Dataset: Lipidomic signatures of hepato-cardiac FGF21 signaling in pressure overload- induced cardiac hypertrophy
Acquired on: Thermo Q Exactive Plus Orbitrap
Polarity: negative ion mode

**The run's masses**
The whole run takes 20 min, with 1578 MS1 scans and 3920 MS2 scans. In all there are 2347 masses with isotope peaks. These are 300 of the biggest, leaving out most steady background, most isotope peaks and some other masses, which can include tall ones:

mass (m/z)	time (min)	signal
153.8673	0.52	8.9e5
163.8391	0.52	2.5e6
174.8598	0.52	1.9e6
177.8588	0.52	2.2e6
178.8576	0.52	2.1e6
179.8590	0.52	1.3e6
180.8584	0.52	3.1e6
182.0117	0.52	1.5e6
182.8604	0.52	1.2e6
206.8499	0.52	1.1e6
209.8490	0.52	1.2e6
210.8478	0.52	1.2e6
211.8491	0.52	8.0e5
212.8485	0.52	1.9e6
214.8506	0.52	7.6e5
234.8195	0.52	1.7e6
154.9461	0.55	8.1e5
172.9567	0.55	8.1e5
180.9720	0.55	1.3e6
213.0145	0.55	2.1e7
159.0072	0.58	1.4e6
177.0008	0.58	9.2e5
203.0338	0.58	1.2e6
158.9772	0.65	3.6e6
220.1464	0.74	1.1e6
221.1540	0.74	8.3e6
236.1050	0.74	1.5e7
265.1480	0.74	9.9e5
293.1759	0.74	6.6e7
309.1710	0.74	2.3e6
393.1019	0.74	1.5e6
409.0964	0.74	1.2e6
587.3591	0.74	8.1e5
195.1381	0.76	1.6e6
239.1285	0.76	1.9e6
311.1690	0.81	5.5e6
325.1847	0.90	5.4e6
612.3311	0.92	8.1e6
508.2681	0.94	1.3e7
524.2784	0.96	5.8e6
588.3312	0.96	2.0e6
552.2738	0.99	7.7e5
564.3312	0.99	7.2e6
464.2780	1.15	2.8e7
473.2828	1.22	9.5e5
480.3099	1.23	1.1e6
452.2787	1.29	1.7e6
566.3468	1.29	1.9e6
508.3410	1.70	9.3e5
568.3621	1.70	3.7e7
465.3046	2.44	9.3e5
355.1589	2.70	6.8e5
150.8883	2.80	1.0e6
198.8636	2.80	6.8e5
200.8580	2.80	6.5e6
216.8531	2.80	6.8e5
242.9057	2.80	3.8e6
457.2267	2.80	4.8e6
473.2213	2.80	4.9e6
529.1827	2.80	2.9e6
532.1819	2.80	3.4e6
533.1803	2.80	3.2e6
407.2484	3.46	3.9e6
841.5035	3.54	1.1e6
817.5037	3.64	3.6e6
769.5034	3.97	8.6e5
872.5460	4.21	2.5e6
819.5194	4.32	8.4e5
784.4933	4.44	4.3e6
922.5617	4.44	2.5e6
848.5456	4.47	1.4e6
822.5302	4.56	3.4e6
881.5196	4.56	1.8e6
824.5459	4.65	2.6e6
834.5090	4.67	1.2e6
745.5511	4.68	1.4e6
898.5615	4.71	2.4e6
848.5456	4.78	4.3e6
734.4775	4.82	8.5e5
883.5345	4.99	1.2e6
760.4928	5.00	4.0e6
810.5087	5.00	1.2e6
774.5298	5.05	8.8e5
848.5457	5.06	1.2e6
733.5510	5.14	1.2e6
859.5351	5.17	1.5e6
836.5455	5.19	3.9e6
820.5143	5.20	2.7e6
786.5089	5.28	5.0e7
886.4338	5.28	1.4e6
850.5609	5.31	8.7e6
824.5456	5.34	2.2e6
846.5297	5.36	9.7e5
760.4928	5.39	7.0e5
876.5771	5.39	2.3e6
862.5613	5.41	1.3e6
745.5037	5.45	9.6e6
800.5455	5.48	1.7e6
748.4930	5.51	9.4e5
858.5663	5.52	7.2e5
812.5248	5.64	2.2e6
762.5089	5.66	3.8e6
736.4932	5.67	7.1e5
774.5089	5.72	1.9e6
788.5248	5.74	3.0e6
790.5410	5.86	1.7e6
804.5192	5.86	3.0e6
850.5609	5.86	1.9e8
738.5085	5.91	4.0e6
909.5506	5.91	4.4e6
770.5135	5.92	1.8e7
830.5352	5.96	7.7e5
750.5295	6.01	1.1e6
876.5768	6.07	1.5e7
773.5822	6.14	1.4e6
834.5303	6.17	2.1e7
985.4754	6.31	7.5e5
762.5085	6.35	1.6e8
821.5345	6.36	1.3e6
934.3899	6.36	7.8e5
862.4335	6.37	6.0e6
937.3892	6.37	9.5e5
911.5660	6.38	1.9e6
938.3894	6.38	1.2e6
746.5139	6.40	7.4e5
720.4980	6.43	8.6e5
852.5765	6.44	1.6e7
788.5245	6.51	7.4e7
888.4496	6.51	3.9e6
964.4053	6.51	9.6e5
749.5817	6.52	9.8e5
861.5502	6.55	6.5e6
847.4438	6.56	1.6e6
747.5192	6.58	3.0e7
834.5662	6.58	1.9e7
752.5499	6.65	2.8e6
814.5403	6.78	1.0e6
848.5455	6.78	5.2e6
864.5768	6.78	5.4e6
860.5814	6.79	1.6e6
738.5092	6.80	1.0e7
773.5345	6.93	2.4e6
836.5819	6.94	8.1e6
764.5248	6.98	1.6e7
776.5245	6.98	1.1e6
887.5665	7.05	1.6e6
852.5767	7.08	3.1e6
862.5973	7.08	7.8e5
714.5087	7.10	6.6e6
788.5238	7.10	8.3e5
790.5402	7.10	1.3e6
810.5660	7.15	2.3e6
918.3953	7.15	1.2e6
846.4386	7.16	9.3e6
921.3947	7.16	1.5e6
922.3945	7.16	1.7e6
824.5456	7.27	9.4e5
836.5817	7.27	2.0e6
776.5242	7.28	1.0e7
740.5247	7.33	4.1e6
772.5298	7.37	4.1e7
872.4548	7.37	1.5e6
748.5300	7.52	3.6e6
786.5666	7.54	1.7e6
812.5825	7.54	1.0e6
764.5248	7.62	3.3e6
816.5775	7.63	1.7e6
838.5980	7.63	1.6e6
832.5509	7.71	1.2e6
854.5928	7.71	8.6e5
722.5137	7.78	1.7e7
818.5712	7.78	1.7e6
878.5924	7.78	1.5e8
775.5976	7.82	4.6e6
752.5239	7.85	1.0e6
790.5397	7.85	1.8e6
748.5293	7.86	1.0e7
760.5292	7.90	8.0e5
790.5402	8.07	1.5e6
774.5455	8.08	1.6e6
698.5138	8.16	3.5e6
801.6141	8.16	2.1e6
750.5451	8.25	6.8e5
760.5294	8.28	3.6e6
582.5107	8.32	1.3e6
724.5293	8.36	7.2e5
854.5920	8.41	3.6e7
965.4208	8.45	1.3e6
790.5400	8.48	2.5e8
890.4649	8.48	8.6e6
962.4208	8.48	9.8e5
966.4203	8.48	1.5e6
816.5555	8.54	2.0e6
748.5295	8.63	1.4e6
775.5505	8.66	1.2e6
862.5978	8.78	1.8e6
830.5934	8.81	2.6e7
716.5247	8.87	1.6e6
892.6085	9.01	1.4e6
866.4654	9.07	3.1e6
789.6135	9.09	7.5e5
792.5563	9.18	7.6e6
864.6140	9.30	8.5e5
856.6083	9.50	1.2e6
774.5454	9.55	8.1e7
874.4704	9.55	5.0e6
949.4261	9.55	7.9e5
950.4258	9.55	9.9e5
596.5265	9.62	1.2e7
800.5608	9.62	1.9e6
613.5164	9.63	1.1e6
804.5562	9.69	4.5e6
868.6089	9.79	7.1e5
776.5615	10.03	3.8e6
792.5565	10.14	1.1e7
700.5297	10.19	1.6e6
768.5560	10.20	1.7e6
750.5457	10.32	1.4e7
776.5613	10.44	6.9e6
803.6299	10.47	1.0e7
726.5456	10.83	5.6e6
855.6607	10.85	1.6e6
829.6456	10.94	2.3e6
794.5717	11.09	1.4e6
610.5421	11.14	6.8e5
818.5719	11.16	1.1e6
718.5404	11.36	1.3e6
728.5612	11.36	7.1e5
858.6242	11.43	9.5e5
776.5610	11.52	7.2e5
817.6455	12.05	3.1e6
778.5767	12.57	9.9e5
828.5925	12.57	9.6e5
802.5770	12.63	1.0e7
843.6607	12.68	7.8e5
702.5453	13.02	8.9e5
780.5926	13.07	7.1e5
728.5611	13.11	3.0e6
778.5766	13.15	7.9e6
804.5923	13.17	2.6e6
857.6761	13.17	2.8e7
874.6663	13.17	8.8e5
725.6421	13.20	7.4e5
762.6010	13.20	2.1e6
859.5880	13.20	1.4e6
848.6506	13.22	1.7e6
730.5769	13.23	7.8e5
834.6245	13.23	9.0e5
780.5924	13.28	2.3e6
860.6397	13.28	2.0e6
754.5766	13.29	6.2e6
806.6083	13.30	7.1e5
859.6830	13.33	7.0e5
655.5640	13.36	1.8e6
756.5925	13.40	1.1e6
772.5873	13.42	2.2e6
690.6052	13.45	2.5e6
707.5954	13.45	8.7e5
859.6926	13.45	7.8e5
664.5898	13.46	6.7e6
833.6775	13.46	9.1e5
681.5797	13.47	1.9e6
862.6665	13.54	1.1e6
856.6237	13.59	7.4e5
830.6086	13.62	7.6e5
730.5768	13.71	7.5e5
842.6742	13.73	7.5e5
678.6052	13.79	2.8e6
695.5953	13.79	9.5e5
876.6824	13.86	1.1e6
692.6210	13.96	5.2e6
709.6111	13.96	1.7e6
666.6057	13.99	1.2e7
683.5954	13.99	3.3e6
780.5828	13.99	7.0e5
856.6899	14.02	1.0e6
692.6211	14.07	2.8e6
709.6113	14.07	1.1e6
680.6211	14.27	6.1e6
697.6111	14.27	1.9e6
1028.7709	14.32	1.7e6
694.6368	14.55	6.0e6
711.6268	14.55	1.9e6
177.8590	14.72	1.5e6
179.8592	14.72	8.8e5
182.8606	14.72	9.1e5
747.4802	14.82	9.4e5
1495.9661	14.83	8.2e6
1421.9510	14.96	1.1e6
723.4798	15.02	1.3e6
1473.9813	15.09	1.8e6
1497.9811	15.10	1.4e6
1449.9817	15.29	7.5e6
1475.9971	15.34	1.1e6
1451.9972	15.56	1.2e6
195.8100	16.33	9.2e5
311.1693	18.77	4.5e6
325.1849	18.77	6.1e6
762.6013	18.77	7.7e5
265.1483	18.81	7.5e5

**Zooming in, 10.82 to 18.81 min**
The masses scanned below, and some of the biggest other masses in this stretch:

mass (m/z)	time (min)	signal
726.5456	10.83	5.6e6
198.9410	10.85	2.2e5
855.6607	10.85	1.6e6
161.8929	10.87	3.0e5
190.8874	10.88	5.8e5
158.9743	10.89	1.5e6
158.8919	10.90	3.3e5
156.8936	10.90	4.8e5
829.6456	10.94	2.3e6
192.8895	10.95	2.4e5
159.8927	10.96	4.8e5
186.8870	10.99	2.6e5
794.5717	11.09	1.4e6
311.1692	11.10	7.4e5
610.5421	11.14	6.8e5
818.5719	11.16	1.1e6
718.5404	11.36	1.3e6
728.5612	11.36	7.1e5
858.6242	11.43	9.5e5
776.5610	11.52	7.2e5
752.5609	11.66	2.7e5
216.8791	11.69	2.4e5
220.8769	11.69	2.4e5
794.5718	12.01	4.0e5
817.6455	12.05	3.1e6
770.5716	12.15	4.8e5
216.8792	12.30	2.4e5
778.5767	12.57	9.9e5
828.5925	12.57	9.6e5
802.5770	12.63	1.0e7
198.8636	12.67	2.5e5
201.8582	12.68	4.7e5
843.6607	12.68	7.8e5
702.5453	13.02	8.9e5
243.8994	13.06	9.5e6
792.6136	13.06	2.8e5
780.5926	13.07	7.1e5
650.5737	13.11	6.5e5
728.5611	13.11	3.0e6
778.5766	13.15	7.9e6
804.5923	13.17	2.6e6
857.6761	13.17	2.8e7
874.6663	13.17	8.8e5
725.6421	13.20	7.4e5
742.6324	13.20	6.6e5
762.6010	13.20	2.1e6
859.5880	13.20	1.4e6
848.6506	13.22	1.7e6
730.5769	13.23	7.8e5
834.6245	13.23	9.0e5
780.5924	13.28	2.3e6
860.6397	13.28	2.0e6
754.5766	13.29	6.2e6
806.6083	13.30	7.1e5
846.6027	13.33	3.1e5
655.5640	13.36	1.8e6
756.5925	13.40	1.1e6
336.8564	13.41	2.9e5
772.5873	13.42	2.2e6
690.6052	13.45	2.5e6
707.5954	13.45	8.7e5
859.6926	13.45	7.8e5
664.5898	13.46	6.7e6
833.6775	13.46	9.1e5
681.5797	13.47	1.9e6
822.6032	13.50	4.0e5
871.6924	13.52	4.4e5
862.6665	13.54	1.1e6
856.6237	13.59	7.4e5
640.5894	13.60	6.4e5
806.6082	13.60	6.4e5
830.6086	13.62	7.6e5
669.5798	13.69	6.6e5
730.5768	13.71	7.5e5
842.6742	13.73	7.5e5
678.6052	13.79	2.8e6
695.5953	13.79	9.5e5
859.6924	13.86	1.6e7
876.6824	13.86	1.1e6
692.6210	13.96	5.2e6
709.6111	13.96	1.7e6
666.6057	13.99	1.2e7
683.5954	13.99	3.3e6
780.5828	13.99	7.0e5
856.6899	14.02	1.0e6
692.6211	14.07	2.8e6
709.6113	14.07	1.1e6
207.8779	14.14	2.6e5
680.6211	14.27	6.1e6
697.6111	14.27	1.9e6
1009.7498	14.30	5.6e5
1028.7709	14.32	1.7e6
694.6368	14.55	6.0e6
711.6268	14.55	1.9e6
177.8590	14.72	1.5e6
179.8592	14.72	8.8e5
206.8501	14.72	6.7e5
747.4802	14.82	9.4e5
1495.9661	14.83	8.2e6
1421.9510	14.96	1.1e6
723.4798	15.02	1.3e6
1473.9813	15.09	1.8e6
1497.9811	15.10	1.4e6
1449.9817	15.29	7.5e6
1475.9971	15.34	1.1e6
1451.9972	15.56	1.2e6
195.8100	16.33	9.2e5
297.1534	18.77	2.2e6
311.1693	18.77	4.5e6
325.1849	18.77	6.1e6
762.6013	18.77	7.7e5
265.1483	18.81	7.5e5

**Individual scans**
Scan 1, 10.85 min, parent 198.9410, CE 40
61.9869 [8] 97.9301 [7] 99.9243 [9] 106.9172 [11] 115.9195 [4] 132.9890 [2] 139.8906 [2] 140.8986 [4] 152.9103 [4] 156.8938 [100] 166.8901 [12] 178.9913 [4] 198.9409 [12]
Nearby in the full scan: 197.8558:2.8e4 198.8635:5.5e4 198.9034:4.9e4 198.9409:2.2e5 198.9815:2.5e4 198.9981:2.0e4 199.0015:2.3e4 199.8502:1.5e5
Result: Likely inorganic or metal-containing ion.

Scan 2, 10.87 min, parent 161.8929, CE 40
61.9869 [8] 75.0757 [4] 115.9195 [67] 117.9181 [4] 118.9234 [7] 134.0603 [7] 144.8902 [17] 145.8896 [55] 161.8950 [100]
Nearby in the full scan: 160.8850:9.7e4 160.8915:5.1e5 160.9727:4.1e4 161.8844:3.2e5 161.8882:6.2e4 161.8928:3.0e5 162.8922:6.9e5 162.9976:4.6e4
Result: Likely inorganic or metal-containing ion. The spectrum may be mixed.

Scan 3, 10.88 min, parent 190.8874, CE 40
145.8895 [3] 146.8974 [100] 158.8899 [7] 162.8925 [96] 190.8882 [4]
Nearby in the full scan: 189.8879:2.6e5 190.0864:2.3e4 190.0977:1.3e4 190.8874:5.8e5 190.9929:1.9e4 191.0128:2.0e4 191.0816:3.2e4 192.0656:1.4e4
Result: Likely inorganic or metal-containing ion.

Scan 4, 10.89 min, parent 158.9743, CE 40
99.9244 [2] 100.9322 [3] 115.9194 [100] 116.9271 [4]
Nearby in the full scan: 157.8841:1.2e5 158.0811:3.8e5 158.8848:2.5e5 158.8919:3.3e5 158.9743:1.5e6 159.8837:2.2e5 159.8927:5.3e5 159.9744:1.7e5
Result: Likely inorganic or metal-containing ion.

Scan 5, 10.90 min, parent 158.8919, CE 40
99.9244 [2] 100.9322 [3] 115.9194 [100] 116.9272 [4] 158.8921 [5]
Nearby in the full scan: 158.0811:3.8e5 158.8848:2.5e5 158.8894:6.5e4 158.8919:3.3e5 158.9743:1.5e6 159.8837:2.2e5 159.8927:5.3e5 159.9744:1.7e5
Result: Likely inorganic or metal-containing ion. The spectrum may be mixed.

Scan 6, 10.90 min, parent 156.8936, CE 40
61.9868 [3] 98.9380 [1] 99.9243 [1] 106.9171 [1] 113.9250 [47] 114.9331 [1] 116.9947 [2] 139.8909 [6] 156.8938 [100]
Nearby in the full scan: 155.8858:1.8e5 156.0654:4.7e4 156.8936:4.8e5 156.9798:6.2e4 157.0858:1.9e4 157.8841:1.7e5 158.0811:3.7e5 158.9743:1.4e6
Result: Likely inorganic or metal-containing ion.

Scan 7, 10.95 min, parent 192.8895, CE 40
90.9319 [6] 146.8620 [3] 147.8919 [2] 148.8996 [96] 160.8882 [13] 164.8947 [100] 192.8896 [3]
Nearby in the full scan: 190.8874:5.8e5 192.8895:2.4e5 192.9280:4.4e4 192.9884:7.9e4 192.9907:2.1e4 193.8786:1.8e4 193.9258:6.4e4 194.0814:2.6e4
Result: Likely inorganic or metal-containing ion.

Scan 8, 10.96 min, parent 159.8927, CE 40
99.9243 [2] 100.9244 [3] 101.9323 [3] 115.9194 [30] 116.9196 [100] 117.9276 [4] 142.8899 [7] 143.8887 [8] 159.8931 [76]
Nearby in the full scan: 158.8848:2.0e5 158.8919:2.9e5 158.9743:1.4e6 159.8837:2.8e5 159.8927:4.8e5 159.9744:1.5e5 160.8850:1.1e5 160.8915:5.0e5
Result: Likely inorganic or metal-containing ion.

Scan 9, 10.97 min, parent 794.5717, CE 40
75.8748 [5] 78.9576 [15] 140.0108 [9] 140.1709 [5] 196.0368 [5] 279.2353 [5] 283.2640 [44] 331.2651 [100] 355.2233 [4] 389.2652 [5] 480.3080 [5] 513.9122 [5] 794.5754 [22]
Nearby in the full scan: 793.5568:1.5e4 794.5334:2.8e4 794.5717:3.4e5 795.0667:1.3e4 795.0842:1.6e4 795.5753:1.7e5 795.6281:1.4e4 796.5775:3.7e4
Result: Level 3: PE 18:0_22:4 | C45H82NO8P | [M-H]-. Double-bond positions are not determined.
Assigned peaks: 794.5754: C45H81NO8P- precursor | 480.3080: C23H47NO7P- | 283.2640: C18H35O2- | 140.0108: C2H7NO4P-

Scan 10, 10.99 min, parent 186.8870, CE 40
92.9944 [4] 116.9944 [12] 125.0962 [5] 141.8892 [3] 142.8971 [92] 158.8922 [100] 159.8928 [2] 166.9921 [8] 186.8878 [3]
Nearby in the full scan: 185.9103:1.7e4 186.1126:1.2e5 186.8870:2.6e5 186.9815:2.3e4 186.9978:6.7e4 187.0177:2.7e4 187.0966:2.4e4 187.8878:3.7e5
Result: Likely inorganic or metal-containing ion.

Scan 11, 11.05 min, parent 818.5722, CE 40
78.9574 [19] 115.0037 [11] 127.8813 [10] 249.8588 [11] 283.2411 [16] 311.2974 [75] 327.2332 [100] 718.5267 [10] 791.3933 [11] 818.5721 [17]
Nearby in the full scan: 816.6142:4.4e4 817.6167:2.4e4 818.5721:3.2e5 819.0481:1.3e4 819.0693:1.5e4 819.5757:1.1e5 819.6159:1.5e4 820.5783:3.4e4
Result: Composition C47H81NO8P-; not identified further. This scan alone may not settle the call.

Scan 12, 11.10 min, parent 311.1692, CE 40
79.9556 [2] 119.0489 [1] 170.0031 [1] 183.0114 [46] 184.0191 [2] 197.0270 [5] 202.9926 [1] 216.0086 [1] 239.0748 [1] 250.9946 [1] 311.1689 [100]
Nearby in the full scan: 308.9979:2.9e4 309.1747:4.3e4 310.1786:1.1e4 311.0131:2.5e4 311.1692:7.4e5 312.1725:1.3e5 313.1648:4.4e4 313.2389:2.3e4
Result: Tentative composition C17H27O3S-. The call may need more than this one scan.
Assigned peaks: 311.1689: C17H27O3S- precursor | 197.0270: C9H9O3S- | 183.0114: C8H7O3S-
Structure candidates for C17H28O3S [M-H]-, most likely first: 4-undecan-3-ylbenzenesulfonic acid, CCCCCCCCC(CC)c1ccc(S(=O)(=O)O)cc1: 9% | 4-undecan-6-ylbenzenesulfonic acid, CCCCCC(CCCCC)c1ccc(S(=O)(=O)O)cc1: 8% | C11-LAS, CCCCCCC(CCCC)c1ccc(S(=O)(=O)O)cc1: 5% | 4-undecan-2-ylbenzenesulfonic acid, CCCCCCCCCC(C)c1ccc(S(=O)(=O)O)cc1: 5% | not listed: 73%

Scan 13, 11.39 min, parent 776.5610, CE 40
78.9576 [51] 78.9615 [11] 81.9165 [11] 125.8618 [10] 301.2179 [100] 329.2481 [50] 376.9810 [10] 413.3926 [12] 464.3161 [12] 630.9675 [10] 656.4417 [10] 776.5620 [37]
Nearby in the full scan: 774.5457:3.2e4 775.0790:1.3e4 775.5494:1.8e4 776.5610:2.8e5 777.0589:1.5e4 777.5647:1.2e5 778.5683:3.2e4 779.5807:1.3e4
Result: C45H79NO7P-; most likely C45H80NO7P as [M-H]-. No structure assigned. Class: Glycerophospholipids. This scan alone may not settle the call.
Assigned peaks: 776.5620: C45H79NO7P- precursor | 329.2481: C22H33O2- | 301.2179: C20H29O2-

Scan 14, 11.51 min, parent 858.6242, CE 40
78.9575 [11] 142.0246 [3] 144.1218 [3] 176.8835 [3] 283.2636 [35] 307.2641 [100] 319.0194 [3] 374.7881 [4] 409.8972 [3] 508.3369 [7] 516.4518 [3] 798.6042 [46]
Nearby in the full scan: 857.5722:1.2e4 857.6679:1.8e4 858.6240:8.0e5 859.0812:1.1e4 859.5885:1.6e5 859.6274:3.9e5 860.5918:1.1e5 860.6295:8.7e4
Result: [M+HCOO]- of PC 18:0_20:2, C46H88NO8P (rule-based lipid annotation).
Assigned peaks: 307.2641: C20H35O2- | 283.2636: C18H35O2-

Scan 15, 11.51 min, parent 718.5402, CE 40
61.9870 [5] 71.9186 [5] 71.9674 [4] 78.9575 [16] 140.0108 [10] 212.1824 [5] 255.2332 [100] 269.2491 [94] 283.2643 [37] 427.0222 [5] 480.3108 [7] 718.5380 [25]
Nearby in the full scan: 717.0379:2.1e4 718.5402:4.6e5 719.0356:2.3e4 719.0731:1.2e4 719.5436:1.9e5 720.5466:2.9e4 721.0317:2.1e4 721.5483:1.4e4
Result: Fragments are those of a phosphatidylethanolamine. Mass fits PE 34:0, C39H78NO8P, as [M-H]-.
Assigned peaks: 718.5380: C39H77NO8P- precursor | 283.2643: C18H35O2- | 269.2491: C17H33O2- | 255.2332: C16H31O2- | 140.0108: C2H7NO4P-

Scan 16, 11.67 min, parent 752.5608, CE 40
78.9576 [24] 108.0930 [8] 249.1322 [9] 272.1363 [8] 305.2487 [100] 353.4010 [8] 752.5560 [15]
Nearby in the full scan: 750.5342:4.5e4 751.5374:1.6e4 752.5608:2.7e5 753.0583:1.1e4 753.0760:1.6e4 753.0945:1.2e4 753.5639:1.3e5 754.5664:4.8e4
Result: C43H79NO7P-; most likely C43H80NO7P as [M-H]-. No structure assigned.
Assigned peaks: 752.5560: C43H79NO7P- precursor | 305.2487: C20H33O2-

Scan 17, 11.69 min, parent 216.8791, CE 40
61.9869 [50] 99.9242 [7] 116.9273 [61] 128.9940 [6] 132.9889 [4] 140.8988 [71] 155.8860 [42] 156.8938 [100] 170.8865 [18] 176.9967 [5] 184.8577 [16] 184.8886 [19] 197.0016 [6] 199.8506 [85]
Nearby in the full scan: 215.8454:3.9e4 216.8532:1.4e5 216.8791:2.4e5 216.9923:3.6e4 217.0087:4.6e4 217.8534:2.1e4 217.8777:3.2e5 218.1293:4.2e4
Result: Likely inorganic or metal-containing ion. The spectrum may be mixed.

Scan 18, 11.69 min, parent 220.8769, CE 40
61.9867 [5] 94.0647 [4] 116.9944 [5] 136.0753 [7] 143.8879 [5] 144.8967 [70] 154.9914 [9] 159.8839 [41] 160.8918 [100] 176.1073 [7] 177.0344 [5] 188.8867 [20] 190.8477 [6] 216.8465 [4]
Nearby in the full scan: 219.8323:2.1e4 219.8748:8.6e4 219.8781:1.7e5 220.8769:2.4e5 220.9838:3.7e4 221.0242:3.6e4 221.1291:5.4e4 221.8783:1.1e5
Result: Likely inorganic or metal-containing ion.

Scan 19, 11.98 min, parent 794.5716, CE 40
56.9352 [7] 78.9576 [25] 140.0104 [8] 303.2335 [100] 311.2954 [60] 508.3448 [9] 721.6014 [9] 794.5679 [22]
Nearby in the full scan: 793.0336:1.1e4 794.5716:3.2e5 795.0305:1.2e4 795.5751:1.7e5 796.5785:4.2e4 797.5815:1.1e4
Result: phosphatidylethanolamine; PE 20:0_20:4; C45H82NO8P; [M-H]-.
Assigned peaks: 794.5679: C45H81NO8P- precursor | 311.2954: C20H39O2- | 303.2335: C20H31O2-

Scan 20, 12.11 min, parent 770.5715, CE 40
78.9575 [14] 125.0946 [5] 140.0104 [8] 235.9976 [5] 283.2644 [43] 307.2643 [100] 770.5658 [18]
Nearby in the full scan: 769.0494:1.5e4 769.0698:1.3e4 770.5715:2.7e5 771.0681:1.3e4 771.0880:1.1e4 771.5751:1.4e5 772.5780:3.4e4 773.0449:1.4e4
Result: [M-H]- of PE 18:0_20:2, C43H82NO8P (rule-based lipid annotation). Double-bond positions are not determined.
Assigned peaks: 770.5658: C43H81NO8P- precursor | 307.2643: C20H35O2- | 283.2644: C18H35O2-

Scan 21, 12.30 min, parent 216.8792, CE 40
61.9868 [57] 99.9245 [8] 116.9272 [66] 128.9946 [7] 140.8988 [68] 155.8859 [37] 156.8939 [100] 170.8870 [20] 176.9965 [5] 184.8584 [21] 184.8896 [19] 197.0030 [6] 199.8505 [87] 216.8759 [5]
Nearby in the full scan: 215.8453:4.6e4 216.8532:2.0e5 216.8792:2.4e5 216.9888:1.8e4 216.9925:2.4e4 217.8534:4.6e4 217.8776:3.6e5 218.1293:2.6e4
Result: Likely inorganic or metal-containing ion. The spectrum may be mixed.

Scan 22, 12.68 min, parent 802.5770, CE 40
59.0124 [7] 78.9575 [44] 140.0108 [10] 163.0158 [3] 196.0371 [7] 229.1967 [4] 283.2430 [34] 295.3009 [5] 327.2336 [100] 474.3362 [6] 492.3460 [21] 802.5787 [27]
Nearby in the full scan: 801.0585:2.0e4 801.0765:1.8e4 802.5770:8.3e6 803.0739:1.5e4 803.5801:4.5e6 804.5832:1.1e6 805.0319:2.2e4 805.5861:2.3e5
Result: C47H81NO7P-; most likely C47H82NO7P as [M-H]-. No structure assigned.
Assigned peaks: 802.5787: C47H81NO7P- precursor | 492.3460: C25H51NO6P- | 474.3362: C25H49NO5P- | 327.2336: C22H31O2- | 295.3009: C20H39O- | 283.2430: C21H31- | 196.0371: C5H11NO5P- | 140.0108: C2H7NO4P-

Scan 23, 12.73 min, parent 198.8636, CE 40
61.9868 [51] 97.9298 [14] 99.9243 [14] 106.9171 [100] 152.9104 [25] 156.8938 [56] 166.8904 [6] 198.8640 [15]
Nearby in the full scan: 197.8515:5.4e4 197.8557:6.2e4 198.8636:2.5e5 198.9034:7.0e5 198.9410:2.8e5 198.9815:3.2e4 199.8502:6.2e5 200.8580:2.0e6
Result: Likely inorganic or metal-containing ion. The spectrum may be mixed.

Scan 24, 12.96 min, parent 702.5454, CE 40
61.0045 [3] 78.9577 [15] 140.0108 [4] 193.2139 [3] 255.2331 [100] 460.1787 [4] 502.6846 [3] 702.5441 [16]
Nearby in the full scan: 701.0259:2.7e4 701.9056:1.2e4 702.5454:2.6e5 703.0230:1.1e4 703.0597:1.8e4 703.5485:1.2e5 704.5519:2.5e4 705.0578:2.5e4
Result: C39H77NO7P-; most likely C39H78NO7P as [M-H]-. No structure assigned. Class: Glycerophospholipids.
Assigned peaks: 702.5441: C39H77NO7P- precursor | 255.2331: C16H31O2-

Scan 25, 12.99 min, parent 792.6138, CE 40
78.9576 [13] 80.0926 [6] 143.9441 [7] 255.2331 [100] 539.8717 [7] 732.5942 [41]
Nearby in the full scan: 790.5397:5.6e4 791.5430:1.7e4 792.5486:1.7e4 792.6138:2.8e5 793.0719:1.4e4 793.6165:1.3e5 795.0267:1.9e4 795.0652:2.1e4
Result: Composition C43H87NO9P-; not identified further.
Assigned peaks: 255.2331: C16H31O2-

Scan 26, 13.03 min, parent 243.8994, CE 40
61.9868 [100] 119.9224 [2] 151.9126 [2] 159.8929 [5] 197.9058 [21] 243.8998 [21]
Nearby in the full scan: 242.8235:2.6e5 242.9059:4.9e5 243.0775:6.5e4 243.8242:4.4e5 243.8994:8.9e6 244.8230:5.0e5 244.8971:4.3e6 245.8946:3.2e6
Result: Likely inorganic or metal-containing ion. This scan alone may not settle the call.

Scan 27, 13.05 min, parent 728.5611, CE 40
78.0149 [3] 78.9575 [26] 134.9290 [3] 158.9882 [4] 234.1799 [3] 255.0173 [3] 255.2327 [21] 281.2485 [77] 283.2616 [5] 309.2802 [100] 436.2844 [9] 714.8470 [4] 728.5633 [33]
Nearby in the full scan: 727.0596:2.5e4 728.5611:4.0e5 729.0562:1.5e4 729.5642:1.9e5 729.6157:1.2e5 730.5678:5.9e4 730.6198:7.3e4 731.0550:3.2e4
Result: Lipid PE O-36:2 (C41H80NO7P, [M-H]-); chains and positions are not fixed.
Assigned peaks: 728.5633: C41H79NO7P- precursor | 309.2802: C20H37O2- | 281.2485: C18H33O2- | 255.2327: C16H31O2-

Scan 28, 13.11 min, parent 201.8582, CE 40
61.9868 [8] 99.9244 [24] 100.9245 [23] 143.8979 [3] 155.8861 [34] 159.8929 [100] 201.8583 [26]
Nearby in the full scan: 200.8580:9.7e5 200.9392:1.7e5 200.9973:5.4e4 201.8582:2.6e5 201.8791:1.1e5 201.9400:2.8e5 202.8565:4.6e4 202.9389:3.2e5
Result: Likely inorganic or metal-containing ion. The spectrum may be mixed.

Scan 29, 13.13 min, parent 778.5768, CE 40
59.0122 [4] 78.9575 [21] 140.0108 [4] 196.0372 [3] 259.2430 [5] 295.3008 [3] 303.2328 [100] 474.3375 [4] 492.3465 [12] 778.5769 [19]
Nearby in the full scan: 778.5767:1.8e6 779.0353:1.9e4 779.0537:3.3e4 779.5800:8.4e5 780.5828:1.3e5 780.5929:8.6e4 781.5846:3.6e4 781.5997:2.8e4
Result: C45H81NO7P-; most likely C45H82NO7P as [M-H]-. No structure assigned.
Assigned peaks: 778.5769: C45H81NO7P- precursor | 492.3465: C25H51NO6P- | 303.2328: C20H31O2- | 259.2430: C19H31- | 140.0108: C2H7NO4P-

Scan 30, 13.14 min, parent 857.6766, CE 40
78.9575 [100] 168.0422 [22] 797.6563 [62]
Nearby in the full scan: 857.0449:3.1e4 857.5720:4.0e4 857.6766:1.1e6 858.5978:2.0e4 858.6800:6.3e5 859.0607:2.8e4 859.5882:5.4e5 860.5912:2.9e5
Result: Level 3: SM 42:2;O2 | C47H93N2O6P | [M+HCOO]-. Only the total of carbons and double bonds is known.
Assigned peaks: 168.0422: C4H11NO4P-

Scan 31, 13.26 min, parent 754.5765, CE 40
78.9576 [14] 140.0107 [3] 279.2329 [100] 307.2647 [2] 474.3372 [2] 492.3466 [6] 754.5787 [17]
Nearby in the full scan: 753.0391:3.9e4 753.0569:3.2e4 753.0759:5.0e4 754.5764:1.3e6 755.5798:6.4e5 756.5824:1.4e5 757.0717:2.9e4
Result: Lipid PE O-38:3 (C43H82NO7P, [M-H]-); chains and positions are not fixed.
Assigned peaks: 754.5787: C43H81NO7P- precursor | 492.3466: C25H51NO6P- | 279.2329: C18H31O2-

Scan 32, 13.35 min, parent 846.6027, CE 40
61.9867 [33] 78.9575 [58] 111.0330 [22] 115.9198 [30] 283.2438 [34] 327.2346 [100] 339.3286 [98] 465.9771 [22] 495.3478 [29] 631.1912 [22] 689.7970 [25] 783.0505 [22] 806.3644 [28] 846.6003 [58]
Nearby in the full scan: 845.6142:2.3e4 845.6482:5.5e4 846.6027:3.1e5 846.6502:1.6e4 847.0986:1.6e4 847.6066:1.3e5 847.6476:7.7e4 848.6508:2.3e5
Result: Composition C49H85NO8P-; not identified further.

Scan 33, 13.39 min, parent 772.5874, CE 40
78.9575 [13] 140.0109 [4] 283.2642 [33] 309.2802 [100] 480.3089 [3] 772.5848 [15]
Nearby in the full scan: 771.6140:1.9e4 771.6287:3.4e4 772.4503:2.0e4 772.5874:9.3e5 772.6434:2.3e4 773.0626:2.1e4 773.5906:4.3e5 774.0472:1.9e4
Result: phosphatidylethanolamine; PE 18:0_20:1; C43H84NO8P; [M-H]-. Chain lengths come from the fragments; sn-positions and double-bond positions are open.
Assigned peaks: 772.5848: C43H83NO8P- precursor | 309.2802: C20H37O2- | 283.2642: C18H35O2- | 140.0109: C2H7NO4P-

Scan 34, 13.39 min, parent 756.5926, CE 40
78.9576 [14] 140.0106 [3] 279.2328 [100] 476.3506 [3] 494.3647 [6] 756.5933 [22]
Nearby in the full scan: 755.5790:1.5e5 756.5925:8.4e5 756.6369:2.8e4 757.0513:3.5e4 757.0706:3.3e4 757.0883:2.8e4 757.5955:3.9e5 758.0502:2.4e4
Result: No formula scored well. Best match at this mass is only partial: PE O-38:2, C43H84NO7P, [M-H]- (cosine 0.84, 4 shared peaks).

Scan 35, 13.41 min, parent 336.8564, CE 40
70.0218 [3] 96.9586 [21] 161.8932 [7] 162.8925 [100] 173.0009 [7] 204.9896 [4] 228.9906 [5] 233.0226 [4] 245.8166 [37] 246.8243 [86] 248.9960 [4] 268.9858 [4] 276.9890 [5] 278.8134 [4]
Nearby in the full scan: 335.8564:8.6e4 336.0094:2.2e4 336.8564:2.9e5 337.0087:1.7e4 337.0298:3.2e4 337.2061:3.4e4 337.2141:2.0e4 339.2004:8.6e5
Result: Likely inorganic or metal-containing ion.

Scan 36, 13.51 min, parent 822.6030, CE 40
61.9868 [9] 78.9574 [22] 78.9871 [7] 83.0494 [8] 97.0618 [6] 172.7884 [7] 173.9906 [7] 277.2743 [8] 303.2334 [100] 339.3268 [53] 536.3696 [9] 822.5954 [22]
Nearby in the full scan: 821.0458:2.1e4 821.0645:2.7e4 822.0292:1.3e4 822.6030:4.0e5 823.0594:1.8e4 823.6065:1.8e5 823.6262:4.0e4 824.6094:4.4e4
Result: C47H85NO8P-; most likely C47H86NO8P as [M-H]-. No structure assigned. Class: Glycerophospholipids.
Assigned peaks: 822.5954: C47H85NO8P- precursor | 339.3268: C22H43O2- | 303.2334: C20H31O2- | 83.0494: C5H7O-

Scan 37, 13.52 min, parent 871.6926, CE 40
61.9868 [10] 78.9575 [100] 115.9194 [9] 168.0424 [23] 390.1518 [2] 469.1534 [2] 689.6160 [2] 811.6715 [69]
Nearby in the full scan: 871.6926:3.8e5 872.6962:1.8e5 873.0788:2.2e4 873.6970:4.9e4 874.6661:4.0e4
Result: SM 43:2;O2, C48H95N2O6P, [M+HCOO]-; sphingomyelin by its class-specific fragments. Only the total of carbons and double bonds is known.
Assigned peaks: 811.6715: C47H92N2O6P- (loss of C2H4O2) | 168.0424: C4H11NO4P-

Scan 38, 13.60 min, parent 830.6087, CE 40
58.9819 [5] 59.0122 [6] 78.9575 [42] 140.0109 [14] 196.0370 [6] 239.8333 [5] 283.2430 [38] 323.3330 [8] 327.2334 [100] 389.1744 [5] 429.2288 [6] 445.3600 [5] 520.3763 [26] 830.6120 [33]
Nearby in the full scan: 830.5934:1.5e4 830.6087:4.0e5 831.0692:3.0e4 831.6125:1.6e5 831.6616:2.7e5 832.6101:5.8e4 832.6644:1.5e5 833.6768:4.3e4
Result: C49H85NO7P-; most likely C49H86NO7P as [M-H]-. No structure assigned.
Assigned peaks: 830.6120: C49H85NO7P- precursor | 520.3763: C27H55NO6P- | 389.1744: C25H25O4- | 327.2334: C22H31O2- | 283.2430: C21H31- | 196.0370: C5H11NO5P- | 140.0109: C2H7NO4P-

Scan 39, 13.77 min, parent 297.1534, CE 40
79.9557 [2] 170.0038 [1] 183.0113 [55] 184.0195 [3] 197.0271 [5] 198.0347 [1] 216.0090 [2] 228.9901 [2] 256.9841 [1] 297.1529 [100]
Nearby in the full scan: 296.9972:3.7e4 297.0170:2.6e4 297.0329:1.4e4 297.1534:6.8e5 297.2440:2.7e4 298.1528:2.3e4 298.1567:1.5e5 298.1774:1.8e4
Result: C16H25O3S-; most likely C16H26O3S as [M-H]-. No structure assigned.
Assigned peaks: 297.1529: C16H25O3S- precursor | 197.0271: C9H9O3S- | 183.0113: C8H7O3S-
Structure candidates for C16H26O3S [M-H]-, most likely first: 4-decan-3-ylbenzenesulfonic acid, CCCCCCCC(CC)c1ccc(S(=O)(=O)O)cc1: 19% | 4-decan-2-ylbenzenesulfonic acid, CCCCCCCCC(C)c1ccc(S(=O)(=O)O)cc1: 7% | 4-decylbenzenesulfonic acid, CCCCCCCCCCc1ccc(S(=O)(=O)O)cc1: 5% | 4-decan-5-ylbenzenesulfonic acid, CCCCCC(CCCC)c1ccc(S(=O)(=O)O)cc1: 4% | C10-LAS, CCCCCCC(CCC)c1ccc(S(=O)(=O)O)cc1: 4% | not listed: 61%

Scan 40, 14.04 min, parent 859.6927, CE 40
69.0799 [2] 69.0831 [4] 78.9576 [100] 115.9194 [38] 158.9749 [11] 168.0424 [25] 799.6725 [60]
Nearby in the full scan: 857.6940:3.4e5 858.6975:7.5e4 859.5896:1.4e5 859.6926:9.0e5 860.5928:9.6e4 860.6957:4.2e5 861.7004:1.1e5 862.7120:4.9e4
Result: Level 3: SM 42:1;O2 | C47H95N2O6P | [M+HCOO]-. Sum composition; the individual chains are not resolved.
Assigned peaks: 168.0424: C4H11NO4P-

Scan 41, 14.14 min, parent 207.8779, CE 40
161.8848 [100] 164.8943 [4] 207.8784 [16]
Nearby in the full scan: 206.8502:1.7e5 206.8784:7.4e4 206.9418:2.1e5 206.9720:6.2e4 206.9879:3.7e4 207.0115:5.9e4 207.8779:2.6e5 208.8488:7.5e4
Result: Likely inorganic or metal-containing ion. This scan alone may not settle the call.

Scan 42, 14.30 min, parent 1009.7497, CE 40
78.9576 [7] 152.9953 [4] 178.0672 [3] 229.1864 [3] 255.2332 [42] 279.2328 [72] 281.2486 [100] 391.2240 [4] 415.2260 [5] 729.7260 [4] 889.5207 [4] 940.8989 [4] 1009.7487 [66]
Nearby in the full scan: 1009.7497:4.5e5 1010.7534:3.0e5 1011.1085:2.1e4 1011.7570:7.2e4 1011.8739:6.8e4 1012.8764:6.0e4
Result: C58H106O11P-; most likely C58H107O11P as [M-H]-. No structure assigned. Class: Glycerophospholipids.
Assigned peaks: 1009.7487: C58H106O11P- precursor | 415.2260: C21H36O6P- | 391.2240: C19H36O6P- | 281.2486: C18H33O2- | 279.2328: C18H31O2- | 255.2332: C16H31O2- | 152.9953: C3H6O5P-

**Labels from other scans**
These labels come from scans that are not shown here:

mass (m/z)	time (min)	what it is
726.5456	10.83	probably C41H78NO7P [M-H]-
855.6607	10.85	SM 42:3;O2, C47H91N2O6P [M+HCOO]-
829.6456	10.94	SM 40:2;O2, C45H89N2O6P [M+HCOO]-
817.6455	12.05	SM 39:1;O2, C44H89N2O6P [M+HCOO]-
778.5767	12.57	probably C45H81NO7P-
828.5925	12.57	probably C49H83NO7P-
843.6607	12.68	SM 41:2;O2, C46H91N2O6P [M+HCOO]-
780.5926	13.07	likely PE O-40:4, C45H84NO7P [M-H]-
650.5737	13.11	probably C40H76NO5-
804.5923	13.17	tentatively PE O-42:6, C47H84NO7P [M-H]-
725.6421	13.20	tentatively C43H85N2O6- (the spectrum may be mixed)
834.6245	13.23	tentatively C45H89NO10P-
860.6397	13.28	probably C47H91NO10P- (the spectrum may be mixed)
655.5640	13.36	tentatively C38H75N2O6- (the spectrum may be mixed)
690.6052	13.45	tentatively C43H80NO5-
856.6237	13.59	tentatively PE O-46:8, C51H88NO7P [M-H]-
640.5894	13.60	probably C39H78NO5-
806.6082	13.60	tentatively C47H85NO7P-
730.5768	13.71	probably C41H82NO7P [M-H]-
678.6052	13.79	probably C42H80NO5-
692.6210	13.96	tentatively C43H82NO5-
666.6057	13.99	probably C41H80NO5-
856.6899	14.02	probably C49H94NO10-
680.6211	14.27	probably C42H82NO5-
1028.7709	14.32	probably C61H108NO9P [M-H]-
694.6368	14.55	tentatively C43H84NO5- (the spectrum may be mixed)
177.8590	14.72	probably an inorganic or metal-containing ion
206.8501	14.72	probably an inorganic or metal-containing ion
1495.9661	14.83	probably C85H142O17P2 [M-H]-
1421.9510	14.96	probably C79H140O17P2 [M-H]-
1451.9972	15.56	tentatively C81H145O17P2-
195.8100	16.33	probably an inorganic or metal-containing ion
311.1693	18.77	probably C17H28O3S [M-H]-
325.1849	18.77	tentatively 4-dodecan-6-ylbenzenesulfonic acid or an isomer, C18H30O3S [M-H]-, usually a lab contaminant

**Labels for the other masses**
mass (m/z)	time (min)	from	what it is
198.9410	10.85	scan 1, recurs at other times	probably an inorganic or metal-containing ion (perhaps background, or a peak's tail)
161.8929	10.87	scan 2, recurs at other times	probably an inorganic or metal-containing ion (perhaps background, or a peak's tail)
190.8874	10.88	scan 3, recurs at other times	probably an inorganic or metal-containing ion (perhaps background, or a peak's tail)
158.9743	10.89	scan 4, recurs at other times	probably an inorganic or metal-containing ion (perhaps background, or a peak's tail)
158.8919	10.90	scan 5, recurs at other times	probably an inorganic or metal-containing ion (perhaps background, or a peak's tail)
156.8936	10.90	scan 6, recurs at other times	probably an inorganic or metal-containing ion (perhaps background, or a peak's tail)
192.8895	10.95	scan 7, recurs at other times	probably an inorganic or metal-containing ion (perhaps background, or a peak's tail)
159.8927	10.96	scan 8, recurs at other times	probably an inorganic or metal-containing ion (perhaps background, or a peak's tail)
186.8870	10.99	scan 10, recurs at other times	probably an inorganic or metal-containing ion (perhaps background, or a peak's tail)
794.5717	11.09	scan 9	PE 18:0_22:4, C45H82NO8P [M-H]-
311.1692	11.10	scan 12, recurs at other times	tentatively C17H27O3S- (perhaps background, or a peak's tail)
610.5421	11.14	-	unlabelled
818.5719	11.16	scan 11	probably C47H81NO8P-
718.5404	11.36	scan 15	PE 34:0, C39H78NO8P [M-H]-
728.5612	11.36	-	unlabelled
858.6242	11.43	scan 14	PC 18:0_20:2, C46H88NO8P [M+HCOO]-
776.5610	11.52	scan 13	probably C45H80NO7P [M-H]-
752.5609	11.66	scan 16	probably C43H80NO7P [M-H]-
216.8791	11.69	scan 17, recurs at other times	probably an inorganic or metal-containing ion (perhaps background, or a peak's tail)
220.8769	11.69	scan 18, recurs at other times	probably an inorganic or metal-containing ion (perhaps background, or a peak's tail)
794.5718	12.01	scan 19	PE 20:0_20:4, C45H82NO8P [M-H]-
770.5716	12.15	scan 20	PE 18:0_20:2, C43H82NO8P [M-H]-
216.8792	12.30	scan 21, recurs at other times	probably an inorganic or metal-containing ion (perhaps background, or a peak's tail)
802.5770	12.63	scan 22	probably C47H82NO7P [M-H]-
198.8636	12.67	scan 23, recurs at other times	probably an inorganic or metal-containing ion (perhaps background, or a peak's tail)
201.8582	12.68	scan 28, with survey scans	probably an isotope peak of 200.8580
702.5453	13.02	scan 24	probably C39H78NO7P [M-H]-
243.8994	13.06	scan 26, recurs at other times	probably an inorganic or metal-containing ion (perhaps background, or a peak's tail)
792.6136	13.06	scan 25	C43H87NO9P-
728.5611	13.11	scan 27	PE O-36:2, C41H80NO7P [M-H]-
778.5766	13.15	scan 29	probably C45H82NO7P [M-H]-
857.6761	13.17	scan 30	SM 42:2;O2, C47H93N2O6P [M+HCOO]-
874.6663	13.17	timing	probably [M+NO3]- of the molecule that gives 857.6761 (SM 42:2;O2)
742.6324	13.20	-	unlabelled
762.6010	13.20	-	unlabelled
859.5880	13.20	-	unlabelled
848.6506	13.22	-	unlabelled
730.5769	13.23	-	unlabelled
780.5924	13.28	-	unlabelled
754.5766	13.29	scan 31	PE O-38:3, C43H82NO7P [M-H]-
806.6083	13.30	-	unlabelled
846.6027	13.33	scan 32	probably C49H85NO8P-
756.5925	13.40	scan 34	unlabelled
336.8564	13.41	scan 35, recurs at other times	probably an inorganic or metal-containing ion (perhaps background, or a peak's tail)
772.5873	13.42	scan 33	PE 18:0_20:1, C43H84NO8P [M-H]-
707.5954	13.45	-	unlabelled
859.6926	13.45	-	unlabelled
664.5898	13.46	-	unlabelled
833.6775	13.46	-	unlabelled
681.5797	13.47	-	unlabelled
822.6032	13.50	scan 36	probably C47H86NO8P [M-H]-
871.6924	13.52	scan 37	SM 43:2;O2, C48H95N2O6P [M+HCOO]-
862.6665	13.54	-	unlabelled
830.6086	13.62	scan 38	probably C49H86NO7P [M-H]-
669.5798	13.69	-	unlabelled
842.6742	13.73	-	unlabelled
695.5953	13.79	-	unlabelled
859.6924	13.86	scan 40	SM 42:1;O2, C47H95N2O6P [M+HCOO]-
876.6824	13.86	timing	probably [M+NO3]- of the molecule that gives 859.6924 (SM 42:1;O2)
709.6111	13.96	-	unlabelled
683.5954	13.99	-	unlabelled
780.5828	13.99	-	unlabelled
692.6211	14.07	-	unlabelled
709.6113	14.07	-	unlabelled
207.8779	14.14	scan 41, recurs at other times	probably an inorganic or metal-containing ion (perhaps background, or a peak's tail)
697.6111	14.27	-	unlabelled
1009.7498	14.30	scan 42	probably C58H107O11P [M-H]-
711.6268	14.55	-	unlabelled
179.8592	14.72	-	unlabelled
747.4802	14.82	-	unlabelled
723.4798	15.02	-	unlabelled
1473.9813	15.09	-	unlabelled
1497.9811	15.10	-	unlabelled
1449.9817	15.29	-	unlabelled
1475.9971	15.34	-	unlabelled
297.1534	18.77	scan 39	probably C16H26O3S [M-H]-
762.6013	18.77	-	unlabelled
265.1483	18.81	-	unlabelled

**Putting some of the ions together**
- At 13.17 min, 2 masses probably come from one molecule, SM 42:2;O2 (C47H93N2O6P): 857.6761 [M+HCOO]- and 874.6663 [M+NO3]-.
- At 13.86 min, 2 masses probably come from one molecule, SM 42:1;O2 (C47H95N2O6P): 859.6924 [M+HCOO]- and 876.6824 [M+NO3]-.